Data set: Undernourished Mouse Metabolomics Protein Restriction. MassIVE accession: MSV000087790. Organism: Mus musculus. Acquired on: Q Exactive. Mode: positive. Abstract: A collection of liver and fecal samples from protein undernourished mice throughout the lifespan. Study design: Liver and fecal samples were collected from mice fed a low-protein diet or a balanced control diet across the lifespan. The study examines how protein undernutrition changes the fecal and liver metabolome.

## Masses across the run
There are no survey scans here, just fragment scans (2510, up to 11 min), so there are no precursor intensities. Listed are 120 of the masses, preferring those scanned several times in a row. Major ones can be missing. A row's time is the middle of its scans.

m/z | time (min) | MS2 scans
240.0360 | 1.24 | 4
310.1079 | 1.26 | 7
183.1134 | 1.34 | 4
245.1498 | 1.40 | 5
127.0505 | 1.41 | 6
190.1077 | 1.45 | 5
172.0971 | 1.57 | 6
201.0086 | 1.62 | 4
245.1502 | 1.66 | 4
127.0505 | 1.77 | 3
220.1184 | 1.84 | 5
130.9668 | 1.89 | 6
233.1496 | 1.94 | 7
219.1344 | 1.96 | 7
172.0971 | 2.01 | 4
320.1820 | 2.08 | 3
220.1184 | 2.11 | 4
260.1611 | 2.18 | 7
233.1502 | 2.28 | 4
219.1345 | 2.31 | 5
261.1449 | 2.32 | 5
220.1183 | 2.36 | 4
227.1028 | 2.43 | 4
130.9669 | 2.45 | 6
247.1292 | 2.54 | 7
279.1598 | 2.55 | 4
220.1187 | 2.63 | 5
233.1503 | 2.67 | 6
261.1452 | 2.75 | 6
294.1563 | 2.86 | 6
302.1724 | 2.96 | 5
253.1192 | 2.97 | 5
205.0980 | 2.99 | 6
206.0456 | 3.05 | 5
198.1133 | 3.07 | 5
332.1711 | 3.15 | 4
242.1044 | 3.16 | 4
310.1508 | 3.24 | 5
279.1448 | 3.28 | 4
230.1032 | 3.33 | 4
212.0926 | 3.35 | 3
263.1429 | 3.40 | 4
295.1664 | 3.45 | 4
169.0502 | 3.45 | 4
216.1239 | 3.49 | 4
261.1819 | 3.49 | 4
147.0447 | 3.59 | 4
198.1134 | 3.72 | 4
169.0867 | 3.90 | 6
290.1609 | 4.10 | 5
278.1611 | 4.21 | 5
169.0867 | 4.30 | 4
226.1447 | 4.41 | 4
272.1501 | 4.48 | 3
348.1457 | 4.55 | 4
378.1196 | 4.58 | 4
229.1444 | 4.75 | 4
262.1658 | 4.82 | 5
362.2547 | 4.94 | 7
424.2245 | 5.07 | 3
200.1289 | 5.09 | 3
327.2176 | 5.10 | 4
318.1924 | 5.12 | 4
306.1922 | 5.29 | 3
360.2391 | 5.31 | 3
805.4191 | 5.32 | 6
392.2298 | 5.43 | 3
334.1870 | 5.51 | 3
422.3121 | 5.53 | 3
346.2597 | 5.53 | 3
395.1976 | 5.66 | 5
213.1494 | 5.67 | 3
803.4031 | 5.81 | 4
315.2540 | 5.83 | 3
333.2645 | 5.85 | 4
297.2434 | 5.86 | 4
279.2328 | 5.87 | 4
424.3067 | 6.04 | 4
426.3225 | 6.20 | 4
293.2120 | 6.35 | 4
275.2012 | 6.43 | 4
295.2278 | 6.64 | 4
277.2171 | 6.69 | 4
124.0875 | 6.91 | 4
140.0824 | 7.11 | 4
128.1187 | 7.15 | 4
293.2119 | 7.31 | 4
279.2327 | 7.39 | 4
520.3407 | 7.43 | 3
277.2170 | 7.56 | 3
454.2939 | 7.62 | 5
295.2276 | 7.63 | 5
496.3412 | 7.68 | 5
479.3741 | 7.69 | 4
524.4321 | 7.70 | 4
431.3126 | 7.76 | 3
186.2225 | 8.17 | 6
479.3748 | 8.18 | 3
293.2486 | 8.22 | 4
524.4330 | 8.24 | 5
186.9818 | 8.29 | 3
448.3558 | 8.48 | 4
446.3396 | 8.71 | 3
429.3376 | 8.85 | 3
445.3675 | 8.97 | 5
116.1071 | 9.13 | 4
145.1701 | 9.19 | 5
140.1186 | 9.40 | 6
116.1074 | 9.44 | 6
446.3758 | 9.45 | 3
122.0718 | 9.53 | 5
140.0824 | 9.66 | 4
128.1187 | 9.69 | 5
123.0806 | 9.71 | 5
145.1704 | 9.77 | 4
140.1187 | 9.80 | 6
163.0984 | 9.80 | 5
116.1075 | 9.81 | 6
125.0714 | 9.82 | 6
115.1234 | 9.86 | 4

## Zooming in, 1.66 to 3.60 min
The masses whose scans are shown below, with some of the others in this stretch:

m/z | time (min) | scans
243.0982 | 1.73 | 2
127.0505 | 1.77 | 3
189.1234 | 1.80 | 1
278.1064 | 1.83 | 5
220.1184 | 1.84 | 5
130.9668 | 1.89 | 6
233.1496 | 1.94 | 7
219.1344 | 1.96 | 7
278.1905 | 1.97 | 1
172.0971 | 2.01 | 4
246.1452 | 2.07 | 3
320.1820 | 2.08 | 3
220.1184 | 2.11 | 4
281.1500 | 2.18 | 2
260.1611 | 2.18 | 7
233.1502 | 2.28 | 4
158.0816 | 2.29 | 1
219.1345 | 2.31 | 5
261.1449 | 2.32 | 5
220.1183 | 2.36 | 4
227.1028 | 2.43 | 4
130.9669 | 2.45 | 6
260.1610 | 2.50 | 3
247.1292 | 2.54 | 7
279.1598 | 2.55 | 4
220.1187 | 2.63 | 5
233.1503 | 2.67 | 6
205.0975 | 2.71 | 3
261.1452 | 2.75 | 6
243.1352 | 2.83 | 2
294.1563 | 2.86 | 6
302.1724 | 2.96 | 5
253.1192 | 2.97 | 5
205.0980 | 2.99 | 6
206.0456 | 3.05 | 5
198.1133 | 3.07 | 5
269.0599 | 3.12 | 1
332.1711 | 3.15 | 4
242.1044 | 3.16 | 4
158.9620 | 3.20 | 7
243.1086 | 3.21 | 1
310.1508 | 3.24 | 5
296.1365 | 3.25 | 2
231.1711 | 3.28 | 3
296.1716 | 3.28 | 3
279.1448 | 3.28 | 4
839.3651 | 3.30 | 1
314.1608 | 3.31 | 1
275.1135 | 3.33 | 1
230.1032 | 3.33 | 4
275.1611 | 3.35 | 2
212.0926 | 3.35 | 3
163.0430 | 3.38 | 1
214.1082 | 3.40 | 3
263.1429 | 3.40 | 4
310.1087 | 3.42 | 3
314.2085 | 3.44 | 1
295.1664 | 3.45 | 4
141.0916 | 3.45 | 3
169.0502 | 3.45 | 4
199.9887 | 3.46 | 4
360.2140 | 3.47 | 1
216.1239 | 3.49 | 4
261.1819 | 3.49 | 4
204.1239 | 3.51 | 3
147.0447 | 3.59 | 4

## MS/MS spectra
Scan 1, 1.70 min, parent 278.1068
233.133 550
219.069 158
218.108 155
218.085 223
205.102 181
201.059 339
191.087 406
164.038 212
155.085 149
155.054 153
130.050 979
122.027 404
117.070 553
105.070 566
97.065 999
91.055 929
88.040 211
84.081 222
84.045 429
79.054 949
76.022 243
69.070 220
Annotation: Likely formula C11H19NO5S ([M+H]+, ion C11H20NO5S+). (p = 0.96).
Peak formulas, by exact mass: 69.070 C5H9+; 76.022 C2H6NS+; 79.054 C6H7+; 84.045 C4H6NO+; 84.081 C5H10N+; 88.040 C3H6NO2+; 91.055 C7H7+; 97.065 C6H9O+; 105.070 C8H9+; 117.070 C9H9+; 122.027 C3H8NO2S+; 130.050 C5H8NO3+; 155.054 C8H11OS+; 164.038 C5H10NO3S+; 201.059 C9H13O3S+ (C2H7NO2 lost); 218.085 C9H16NO3S+ (C2H4O2 lost); 219.069 C9H15O4S+ (C2H5NO lost)

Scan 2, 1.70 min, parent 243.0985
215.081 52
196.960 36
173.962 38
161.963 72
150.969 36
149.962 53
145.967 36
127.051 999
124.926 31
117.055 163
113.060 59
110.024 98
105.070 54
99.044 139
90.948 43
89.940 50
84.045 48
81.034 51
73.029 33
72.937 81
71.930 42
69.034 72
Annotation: Tentative: Thymidine (C10H14N2O5, [M+H]+), Cc1cn(C2CC(O)C(CO)O2)c(=O)[nH]c1=O, or a close isomer.
Peak formulas, by exact mass: 69.034 C4H5O+; 73.029 C3H5O2+; 81.034 C5H5O+; 84.045 C4H6NO+; 99.044 C5H7O2+; 110.024 C5H4NO2+; 117.055 C5H9O3+; 127.051 C5H7N2O2+

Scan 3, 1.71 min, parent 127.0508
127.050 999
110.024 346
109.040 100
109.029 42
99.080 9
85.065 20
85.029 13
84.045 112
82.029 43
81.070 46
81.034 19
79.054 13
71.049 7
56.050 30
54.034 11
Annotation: [M+H]+, C5H6N2O2, Cc1c[nH]c(=O)[nH]c1=O, Thymine [level 2].
Peak formulas, by exact mass: 54.034 C3H4N+ (C2H3NO2 lost); 56.050 C3H6N+ (C2HNO2 lost); 82.029 C4H4NO+ (CH3NO lost); 84.045 C4H6NO+ (HNCO lost); 109.040 C5H5N2O+ (H2O lost); 110.024 C5H4NO2+ (NH3 lost); 127.050 precursor

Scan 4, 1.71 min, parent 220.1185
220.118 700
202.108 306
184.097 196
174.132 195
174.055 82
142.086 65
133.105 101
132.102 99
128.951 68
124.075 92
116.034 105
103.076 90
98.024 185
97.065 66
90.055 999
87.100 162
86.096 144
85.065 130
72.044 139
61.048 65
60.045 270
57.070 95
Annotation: C9H17NO5, [M+H]+: pantothenic acid or an isomer (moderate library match). CC(C)(CO)C(O)C(=O)NCCC(=O)O.
Peak formulas, by exact mass: 57.070 C4H9+; 72.044 C3H6NO+; 85.065 C5H9O+; 86.096 C5H12N+; 90.055 C3H8NO2+; 98.024 C4H4NO2+; 103.076 C5H11O2+; 116.034 C4H6NO3+; 124.075 C7H10NO+; 142.086 C7H12NO2+ (C2H6O3 lost); 184.097 C9H14NO3+ (2 H2O lost); 202.108 C9H16NO4+ (H2O lost); 220.118 precursor

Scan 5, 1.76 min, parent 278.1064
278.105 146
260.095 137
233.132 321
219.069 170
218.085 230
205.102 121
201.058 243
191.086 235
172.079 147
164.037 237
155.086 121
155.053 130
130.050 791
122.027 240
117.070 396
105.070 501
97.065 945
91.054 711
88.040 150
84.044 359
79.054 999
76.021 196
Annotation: Likely formula C11H19NO5S ([M+H]+, ion C11H20NO5S+). (p = 0.96). Class: Carboxylic acids and derivatives.
Peak formulas, by exact mass: 76.021 C2H6NS+; 79.054 C6H7+; 84.044 C4H6NO+; 88.040 C3H6NO2+; 91.054 C7H7+; 97.065 C6H9O+; 105.070 C8H9+; 117.070 C9H9+; 122.027 C3H8NO2S+; 130.050 C5H8NO3+; 155.053 C8H11OS+; 164.037 C5H10NO3S+; 172.079 C8H14NOS+; 201.058 C9H13O3S+ (C2H7NO2 lost); 218.085 C9H16NO3S+ (C2H4O2 lost); 219.069 C9H15O4S+ (C2H5NO lost); 260.095 C11H18NO4S+ (H2O lost); 278.105 precursor

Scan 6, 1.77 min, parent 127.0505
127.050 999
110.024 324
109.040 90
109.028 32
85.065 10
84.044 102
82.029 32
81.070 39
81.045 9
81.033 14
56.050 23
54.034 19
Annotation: Neutral formula C5H6N2O2 ([M+H]+); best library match Thymine, SMILES Cc1c[nH]c(=O)[nH]c1=O.
Peak formulas, by exact mass: 54.034 C3H4N+ (C2H3NO2 lost); 56.050 C3H6N+ (C2HNO2 lost); 81.045 C4H5N2+ (CH2O2 lost); 82.029 C4H4NO+ (CH3NO lost); 84.044 C4H6NO+ (HNCO lost); 109.040 C5H5N2O+ (H2O lost); 110.024 C5H4NO2+ (NH3 lost); 127.050 precursor

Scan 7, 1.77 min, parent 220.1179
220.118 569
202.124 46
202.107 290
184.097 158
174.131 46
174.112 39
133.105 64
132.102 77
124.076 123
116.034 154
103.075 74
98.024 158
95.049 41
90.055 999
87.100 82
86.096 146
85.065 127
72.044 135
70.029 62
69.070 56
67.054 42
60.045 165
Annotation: Tentative: pantothenic acid (C9H17NO5, [M+H]+), CC(C)(CO)C(O)C(=O)NCCC(=O)O, or a close isomer.
Peak formulas, by exact mass: 67.054 C5H7+; 69.070 C5H9+; 70.029 C3H4NO+; 72.044 C3H6NO+; 85.065 C5H9O+; 86.096 C5H12N+; 90.055 C3H8NO2+; 95.049 C6H7O+; 98.024 C4H4NO2+; 103.075 C5H11O2+; 116.034 C4H6NO3+; 124.076 C7H10NO+; 184.097 C9H14NO3+ (2 H2O lost); 202.107 C9H16NO4+ (H2O lost); 220.118 precursor

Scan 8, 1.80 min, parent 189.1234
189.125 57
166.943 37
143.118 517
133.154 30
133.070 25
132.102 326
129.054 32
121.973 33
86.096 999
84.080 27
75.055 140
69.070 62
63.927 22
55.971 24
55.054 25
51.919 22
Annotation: Likely formula C8H16N2O3 ([M+H]+, ion C8H17N2O3+). (p = 0.96). Class: Carboxylic acids and derivatives.
Possible structures for C8H16N2O3 [M+H]+ (probability): 15% Gly-Ile, CCC(C)C(NC(=O)CN)C(=O)O; 12% Gly-Leu, CC(C)CC(NC(=O)CN)C(=O)O; 73% none of these
Peak formulas, by exact mass: 69.070 C5H9+; 75.055 C2H7N2O+; 86.096 C5H12N+; 132.102 C6H14NO2+ (C2H3NO lost); 143.118 C7H15N2O+ (CH2O2 lost); 189.125 precursor

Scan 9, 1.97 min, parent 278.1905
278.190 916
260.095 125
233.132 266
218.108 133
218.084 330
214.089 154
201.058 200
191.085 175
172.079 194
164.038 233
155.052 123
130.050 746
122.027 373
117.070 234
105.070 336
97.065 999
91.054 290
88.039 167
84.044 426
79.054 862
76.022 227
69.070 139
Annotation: The ion is C20H24N+. Some main peaks are unassigned, so the spectrum may be mixed.

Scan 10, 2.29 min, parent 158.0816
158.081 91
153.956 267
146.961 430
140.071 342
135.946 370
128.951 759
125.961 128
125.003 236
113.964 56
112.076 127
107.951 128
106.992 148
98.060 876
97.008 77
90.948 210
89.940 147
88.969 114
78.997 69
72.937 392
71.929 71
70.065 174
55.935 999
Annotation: Likely formula C7H11NO3 ([M+H]+, ion C7H12NO3+). Some main peaks are unassigned, so the spectrum may be mixed.

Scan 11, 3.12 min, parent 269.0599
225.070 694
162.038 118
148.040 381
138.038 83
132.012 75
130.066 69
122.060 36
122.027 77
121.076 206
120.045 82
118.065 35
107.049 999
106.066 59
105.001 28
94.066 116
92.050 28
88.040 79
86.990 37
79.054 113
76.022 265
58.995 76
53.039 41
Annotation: Likely formula C11H12N2O4S ([M+H]+, ion C11H13N2O4S+). (p = 0.84).
Peak formulas, by exact mass: 53.039 C4H5+; 58.995 C2H3S+; 76.022 C2H6NS+; 79.054 C6H7+; 88.040 C3H6NO2+; 94.066 C6H8N+; 106.066 C7H8N+; 107.049 C7H7O+; 120.045 C7H6NO+; 121.076 C7H9N2+; 122.027 C3H8NO2S+; 130.066 C9H8N+; 132.012 C4H6NO2S+; 138.038 C7H8NS+; 148.040 C8H6NO2+; 162.038 C9H8NS+; 225.070 C10H13N2O2S+ (CO2 lost)

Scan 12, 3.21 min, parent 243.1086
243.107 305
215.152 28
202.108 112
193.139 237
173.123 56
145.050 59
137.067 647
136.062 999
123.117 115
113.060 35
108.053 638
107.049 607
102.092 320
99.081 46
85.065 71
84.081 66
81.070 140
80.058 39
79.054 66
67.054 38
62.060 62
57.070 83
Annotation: The ion is C12H12N5O+. What was isolated is the M+1 isotope of that ion.

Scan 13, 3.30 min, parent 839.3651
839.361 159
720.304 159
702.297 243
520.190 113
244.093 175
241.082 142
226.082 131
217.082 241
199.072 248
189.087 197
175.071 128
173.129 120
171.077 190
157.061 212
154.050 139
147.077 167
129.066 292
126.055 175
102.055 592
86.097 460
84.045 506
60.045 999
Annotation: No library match. No confident formula. By mass alone: 173.129 C8H17N2O2+, 171.077 C7H11N2O3+, 157.061 C6H9N2O3+, 147.077 C5H11N2O3+, 129.066 C5H9N2O2+, 126.055 C6H8NO2+, 102.055 C4H8NO2+, 86.097 C5H12N+, 84.045 C4H6NO+, 60.045 C2H6NO+. Often a marker: 86.097 (leucine or isoleucine immonium), 84.045 (glutamate or glutamine fragment); isomers are possible.

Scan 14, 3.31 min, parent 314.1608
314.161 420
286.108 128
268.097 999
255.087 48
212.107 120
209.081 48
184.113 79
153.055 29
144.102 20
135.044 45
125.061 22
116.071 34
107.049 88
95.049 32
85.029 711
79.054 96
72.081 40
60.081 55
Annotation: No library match. No confident formula. By mass alone: 107.049 C7H7O+, 85.029 C4H5O2+, 79.054 C6H7+, 60.081 C3H10N+. Often a marker: 85.029 (the acylcarnitine marker); isomers are possible.

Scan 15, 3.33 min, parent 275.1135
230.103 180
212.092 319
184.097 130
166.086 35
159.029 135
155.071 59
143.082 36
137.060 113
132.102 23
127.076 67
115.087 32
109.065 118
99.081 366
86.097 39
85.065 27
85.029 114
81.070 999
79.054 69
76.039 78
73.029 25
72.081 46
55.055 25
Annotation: Likely formula C12H18O7 ([M+H]+, ion C12H19O7+). (p = 0.81).
Possible structures for C12H18O7 [M+H]+ (probability): 15% O=C1OC(C(O)CO)C(OC2CCCCC2O)C1=O; 85% none of these
Peak formulas, by exact mass: 79.054 C6H7+; 81.070 C6H9+; 85.029 C4H5O2+; 99.081 C6H11O+; 109.065 C7H9O+; 127.076 C7H11O2+; 137.060 C8H9O2+; 155.071 C8H11O3+; 159.029 C6H7O5+

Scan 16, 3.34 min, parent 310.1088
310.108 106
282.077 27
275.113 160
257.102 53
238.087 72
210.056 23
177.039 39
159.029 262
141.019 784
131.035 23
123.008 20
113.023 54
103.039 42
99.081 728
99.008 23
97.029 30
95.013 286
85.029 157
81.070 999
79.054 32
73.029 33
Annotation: Ion formula probably C18H16NO4+. This scan alone may not settle the call. (p = 0.64).
Peak formulas, by exact mass: 81.070 C6H9+; 85.029 C4H5O2+; 95.013 C5H3O2+; 103.039 C4H7O3+; 113.023 C5H5O3+; 141.019 C6H5O4+; 238.087 C15H12NO2+ (C3H4O2 lost); 310.108 precursor

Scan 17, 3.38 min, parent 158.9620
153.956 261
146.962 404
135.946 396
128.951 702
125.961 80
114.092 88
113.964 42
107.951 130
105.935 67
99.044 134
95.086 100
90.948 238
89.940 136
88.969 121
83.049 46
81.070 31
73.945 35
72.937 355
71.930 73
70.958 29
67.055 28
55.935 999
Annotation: Reads as salt cluster ion. (p = 0.80)

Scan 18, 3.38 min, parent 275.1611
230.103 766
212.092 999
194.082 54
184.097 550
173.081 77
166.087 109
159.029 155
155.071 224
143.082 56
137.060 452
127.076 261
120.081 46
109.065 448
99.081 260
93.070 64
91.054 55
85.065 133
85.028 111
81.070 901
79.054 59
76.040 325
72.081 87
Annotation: Likely formula C12H22N2O5 ([M+H]+, ion C12H23N2O5+). This scan alone may not settle the call. (p = 0.89).
Peak formulas, by exact mass: 72.081 C4H10N+; 76.040 C2H6NO2+; 79.054 C6H7+; 81.070 C6H9+; 85.028 C4H5O2+; 85.065 C5H9O+; 91.054 C7H7+; 93.070 C7H9+; 99.081 C6H11O+; 109.065 C7H9O+; 120.081 C8H10N+; 127.076 C7H11O2+; 137.060 C8H9O2+; 143.082 C6H11N2O2+; 155.071 C8H11O3+; 159.029 C6H7O5+; 166.087 C9H12NO2+; 173.081 C8H13O4+; 184.097 C9H14NO3+ (C3H9NO2 lost); 194.082 C10H12NO3+; 212.092 C10H14NO4+; 230.103 C10H16NO5+ (C2H7N lost)

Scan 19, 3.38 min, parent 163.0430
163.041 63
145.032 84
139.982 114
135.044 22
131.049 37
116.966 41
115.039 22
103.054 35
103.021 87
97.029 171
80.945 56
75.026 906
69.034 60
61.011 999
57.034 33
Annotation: [M+H]+ of C6H10O3S; best candidate, uncertain: 5-methylsulfanyl-3-oxopentanoic acid, CSCCC(=O)CC(=O)O. (p = 0.52).
Possible structures for C6H10O3S [M+H]+ (probability): 52% 5-methylsulfanyl-3-oxopentanoic acid, CSCCC(=O)CC(=O)O; 48% none of these
Peak formulas, by exact mass: 61.011 C2H5S+; 69.034 C4H5O+ (C2H6O2S lost); 75.026 C3H7S+ (C3H4O3 lost); 97.029 C5H5O2+; 103.021 C4H7OS+ (C2H4O2 lost); 145.032 C6H9O2S+ (H2O lost); 163.041 precursor

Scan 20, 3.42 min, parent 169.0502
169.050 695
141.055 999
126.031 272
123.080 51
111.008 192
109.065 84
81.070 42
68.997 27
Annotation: [M+H]+ of C8H8O4; best candidate, uncertain: 2,6-Dimethoxyquinone, COC1=CC(=O)C=C(OC)C1=O. (p = 0.69). Class: Organooxygen compounds.
Possible structures for C8H8O4 [M+H]+ (probability): 69% 2,6-Dimethoxyquinone, COC1=CC(=O)C=C(OC)C1=O; 8% 2,5-Dimethoxy-1,4-benzoquinone, COC1=CC(=O)C(OC)=CC1=O; 7% 4,5-dimethoxycyclohexa-3,5-diene-1,2-dione, COC1=CC(=O)C(=O)C=C1OC; 3% 3,5-dimethoxycyclohexa-3,5-diene-1,2-dione, COC1=CC(=O)C(=O)C(OC)=C1; 13% none of these
Peak formulas, by exact mass: 81.070 C6H9+ (C2O4 lost); 111.008 C5H3O3+ (C3H6O lost); 126.031 C6H6O3+•; 141.055 C7H9O3+ (CO lost); 169.050 precursor

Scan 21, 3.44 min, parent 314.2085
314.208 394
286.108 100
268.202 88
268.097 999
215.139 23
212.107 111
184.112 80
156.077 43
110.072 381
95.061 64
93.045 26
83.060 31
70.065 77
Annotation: Ion formula probably C15H28N3O4+. This scan alone may not settle the call. Some main peaks are unassigned, so the spectrum may be mixed.

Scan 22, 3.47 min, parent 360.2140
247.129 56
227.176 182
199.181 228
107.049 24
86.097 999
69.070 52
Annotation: Likely formula C16H29N3O6 ([M+H]+, ion C16H30N3O6+). (p = 1.00).
Possible structures for C16H29N3O6 [M+H]+ (probability): 11% Ile-Ile-Asp, CCC(C)C(N)C(=O)NC(C(=O)NC(CC(=O)O)C(=O)O)C(C)CC; 9% Ile-Leu-Asp, CCC(C)C(N)C(=O)NC(CC(C)C)C(=O)NC(CC(=O)O)C(=O)O; 8% Leu-Ile-Asp, CCC(C)C(NC(=O)C(N)CC(C)C)C(=O)NC(CC(=O)O)C(=O)O; 6% Leu-Leu-Asp, CC(C)CC(N)C(=O)NC(CC(C)C)C(=O)NC(CC(=O)O)C(=O)O; 66% none of these
Peak formulas, by exact mass: 69.070 C5H9+; 86.097 C5H12N+; 199.181 C11H23N2O+; 227.176 C12H23N2O2+; 247.129 C10H19N2O5+

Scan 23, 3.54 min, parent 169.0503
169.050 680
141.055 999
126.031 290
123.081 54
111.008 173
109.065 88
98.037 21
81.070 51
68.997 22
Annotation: [M+H]+ of C8H8O4; best candidate, uncertain: 2,6-Dimethoxyquinone, COC1=CC(=O)C=C(OC)C1=O. (p = 0.69).
Possible structures for C8H8O4 [M+H]+ (probability): 69% 2,6-Dimethoxyquinone, COC1=CC(=O)C=C(OC)C1=O; 8% 2,5-Dimethoxy-1,4-benzoquinone, COC1=CC(=O)C(OC)=CC1=O; 7% 4,5-dimethoxycyclohexa-3,5-diene-1,2-dione, COC1=CC(=O)C(=O)C=C1OC; 3% 3,5-dimethoxycyclohexa-3,5-diene-1,2-dione, COC1=CC(=O)C(=O)C(OC)=C1; 13% none of these
Peak formulas, by exact mass: 81.070 C6H9+ (C2O4 lost); 111.008 C5H3O3+ (C3H6O lost); 126.031 C6H6O3+•; 141.055 C7H9O3+ (CO lost); 169.050 precursor

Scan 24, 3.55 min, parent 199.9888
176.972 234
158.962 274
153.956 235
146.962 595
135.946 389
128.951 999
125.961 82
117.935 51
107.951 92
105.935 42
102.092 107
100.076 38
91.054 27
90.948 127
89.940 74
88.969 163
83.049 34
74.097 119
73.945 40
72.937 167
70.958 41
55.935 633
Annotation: Reads as inorganic or metal-containing ion. (p = 0.80)

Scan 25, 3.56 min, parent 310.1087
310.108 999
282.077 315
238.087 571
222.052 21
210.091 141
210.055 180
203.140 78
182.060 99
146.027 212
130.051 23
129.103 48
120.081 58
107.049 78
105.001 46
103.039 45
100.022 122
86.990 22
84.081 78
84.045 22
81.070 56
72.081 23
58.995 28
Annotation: Ion formula probably C18H16NO4+. This scan alone may not settle the call. (p = 0.69).
Peak formulas, by exact mass: 81.070 C6H9+; 103.039 C4H7O3+; 107.049 C7H7O+; 120.081 C8H10N+; 130.051 C5H8NO3+; 182.060 C12H8NO+; 210.055 C13H8NO2+; 210.091 C14H12NO+; 238.087 C15H12NO2+ (C3H4O2 lost); 282.077 C16H12NO4+ (C2H4 lost); 310.108 precursor

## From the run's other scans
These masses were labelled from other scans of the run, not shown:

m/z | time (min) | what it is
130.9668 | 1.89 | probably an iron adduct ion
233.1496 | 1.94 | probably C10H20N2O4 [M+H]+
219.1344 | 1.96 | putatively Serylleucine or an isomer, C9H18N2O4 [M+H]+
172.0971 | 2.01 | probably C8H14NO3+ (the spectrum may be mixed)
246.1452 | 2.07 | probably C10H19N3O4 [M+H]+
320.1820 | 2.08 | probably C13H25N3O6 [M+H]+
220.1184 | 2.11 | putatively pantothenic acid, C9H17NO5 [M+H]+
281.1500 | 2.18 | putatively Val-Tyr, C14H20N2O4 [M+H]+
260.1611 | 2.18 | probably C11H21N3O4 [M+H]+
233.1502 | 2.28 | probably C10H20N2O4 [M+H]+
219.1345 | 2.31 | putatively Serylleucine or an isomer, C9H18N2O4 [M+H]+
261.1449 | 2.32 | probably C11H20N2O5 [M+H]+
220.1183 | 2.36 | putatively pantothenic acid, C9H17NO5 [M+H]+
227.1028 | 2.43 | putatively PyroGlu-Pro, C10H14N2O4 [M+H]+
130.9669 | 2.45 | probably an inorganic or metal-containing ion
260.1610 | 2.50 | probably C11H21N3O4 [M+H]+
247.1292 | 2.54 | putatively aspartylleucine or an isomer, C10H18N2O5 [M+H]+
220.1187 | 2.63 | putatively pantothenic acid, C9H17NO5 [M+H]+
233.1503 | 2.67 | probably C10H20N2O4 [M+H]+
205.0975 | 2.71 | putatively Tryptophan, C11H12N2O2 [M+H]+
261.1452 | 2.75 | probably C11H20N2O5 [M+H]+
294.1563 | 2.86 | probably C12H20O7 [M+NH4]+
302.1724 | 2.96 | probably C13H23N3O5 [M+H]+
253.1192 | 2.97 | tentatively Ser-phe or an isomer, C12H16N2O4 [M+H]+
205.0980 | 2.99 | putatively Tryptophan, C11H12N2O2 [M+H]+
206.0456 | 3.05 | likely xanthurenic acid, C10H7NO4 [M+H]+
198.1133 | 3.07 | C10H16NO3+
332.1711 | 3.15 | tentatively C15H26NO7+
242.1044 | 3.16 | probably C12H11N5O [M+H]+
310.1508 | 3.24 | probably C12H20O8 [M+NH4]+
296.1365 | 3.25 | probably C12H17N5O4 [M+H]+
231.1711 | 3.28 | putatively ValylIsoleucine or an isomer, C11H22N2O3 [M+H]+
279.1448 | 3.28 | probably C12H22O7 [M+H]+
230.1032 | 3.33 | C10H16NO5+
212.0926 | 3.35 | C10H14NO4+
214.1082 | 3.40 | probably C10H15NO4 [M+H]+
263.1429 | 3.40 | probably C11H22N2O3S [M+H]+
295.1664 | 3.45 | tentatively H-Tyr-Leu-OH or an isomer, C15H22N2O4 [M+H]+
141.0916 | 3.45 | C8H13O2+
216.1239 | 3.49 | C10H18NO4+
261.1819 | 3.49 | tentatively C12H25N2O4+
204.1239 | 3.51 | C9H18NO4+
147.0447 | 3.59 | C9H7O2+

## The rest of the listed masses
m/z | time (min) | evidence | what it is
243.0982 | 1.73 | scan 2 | tentatively Thymidine or an isomer, C10H14N2O5 [M+H]+
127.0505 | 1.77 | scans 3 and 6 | putatively Thymine, C5H6N2O2 [M+H]+
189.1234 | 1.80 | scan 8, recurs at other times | probably C8H16N2O3 [M+H]+ (perhaps background, or a peak's tail)
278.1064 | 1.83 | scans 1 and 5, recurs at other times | probably C11H19NO5S [M+H]+ (perhaps background, or a peak's tail)
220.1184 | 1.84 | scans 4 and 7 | tentatively pantothenic acid or an isomer, C9H17NO5 [M+H]+
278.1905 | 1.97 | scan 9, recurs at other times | probably C20H24N+ (the spectrum may be mixed) (perhaps background, or a peak's tail)
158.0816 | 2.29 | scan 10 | probably C7H11NO3 [M+H]+ (the spectrum may be mixed)
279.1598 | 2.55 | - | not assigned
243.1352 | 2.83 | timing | probably [M+H-H2O]+ of the molecule that gives 261.1452 (C11H20N2O5)
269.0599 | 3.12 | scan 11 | probably C11H12N2O4S [M+H]+
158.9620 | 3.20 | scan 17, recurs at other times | probably a salt cluster ion (perhaps background, or a peak's tail)
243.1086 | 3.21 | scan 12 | perhaps an isotope peak of C12H12N5O+
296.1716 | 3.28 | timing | probably [M+NH4]+ of the molecule that gives 279.1448 (C12H22O7)
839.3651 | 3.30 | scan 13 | not assigned
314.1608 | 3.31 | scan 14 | not assigned
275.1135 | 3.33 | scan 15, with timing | probably [M+H-H2O]+ of the molecule that gives 310.1508 (C12H20O8)
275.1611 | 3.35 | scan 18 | probably C12H22N2O5 [M+H]+
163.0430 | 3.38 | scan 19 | tentatively 5-methylsulfanyl-3-oxopentanoic acid, C6H10O3S [M+H]+
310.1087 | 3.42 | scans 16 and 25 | tentatively C18H16NO4+
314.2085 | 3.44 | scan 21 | tentatively C15H28N3O4+ (the spectrum may be mixed)
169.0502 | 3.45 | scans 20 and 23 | tentatively 2,6-Dimethoxyquinone, C8H8O4 [M+H]+
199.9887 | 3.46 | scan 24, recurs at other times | probably an inorganic or metal-containing ion (perhaps background, or a peak's tail)
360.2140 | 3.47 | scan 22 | probably C16H29N3O6 [M+H]+

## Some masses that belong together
- At 2.75 min, 2 masses probably come from one molecule, C11H20N2O5: 261.1452 [M+H]+ and 243.1352 [M+H-H2O]+.
- At 3.24 min, 2 masses probably come from one molecule, C12H20O8: 310.1508 [M+NH4]+ and 275.1135 [M+H-H2O]+.
- At 3.28 min, 2 masses probably come from one molecule, C12H22O7: 279.1448 [M+H]+ and 296.1716 [M+NH4]+.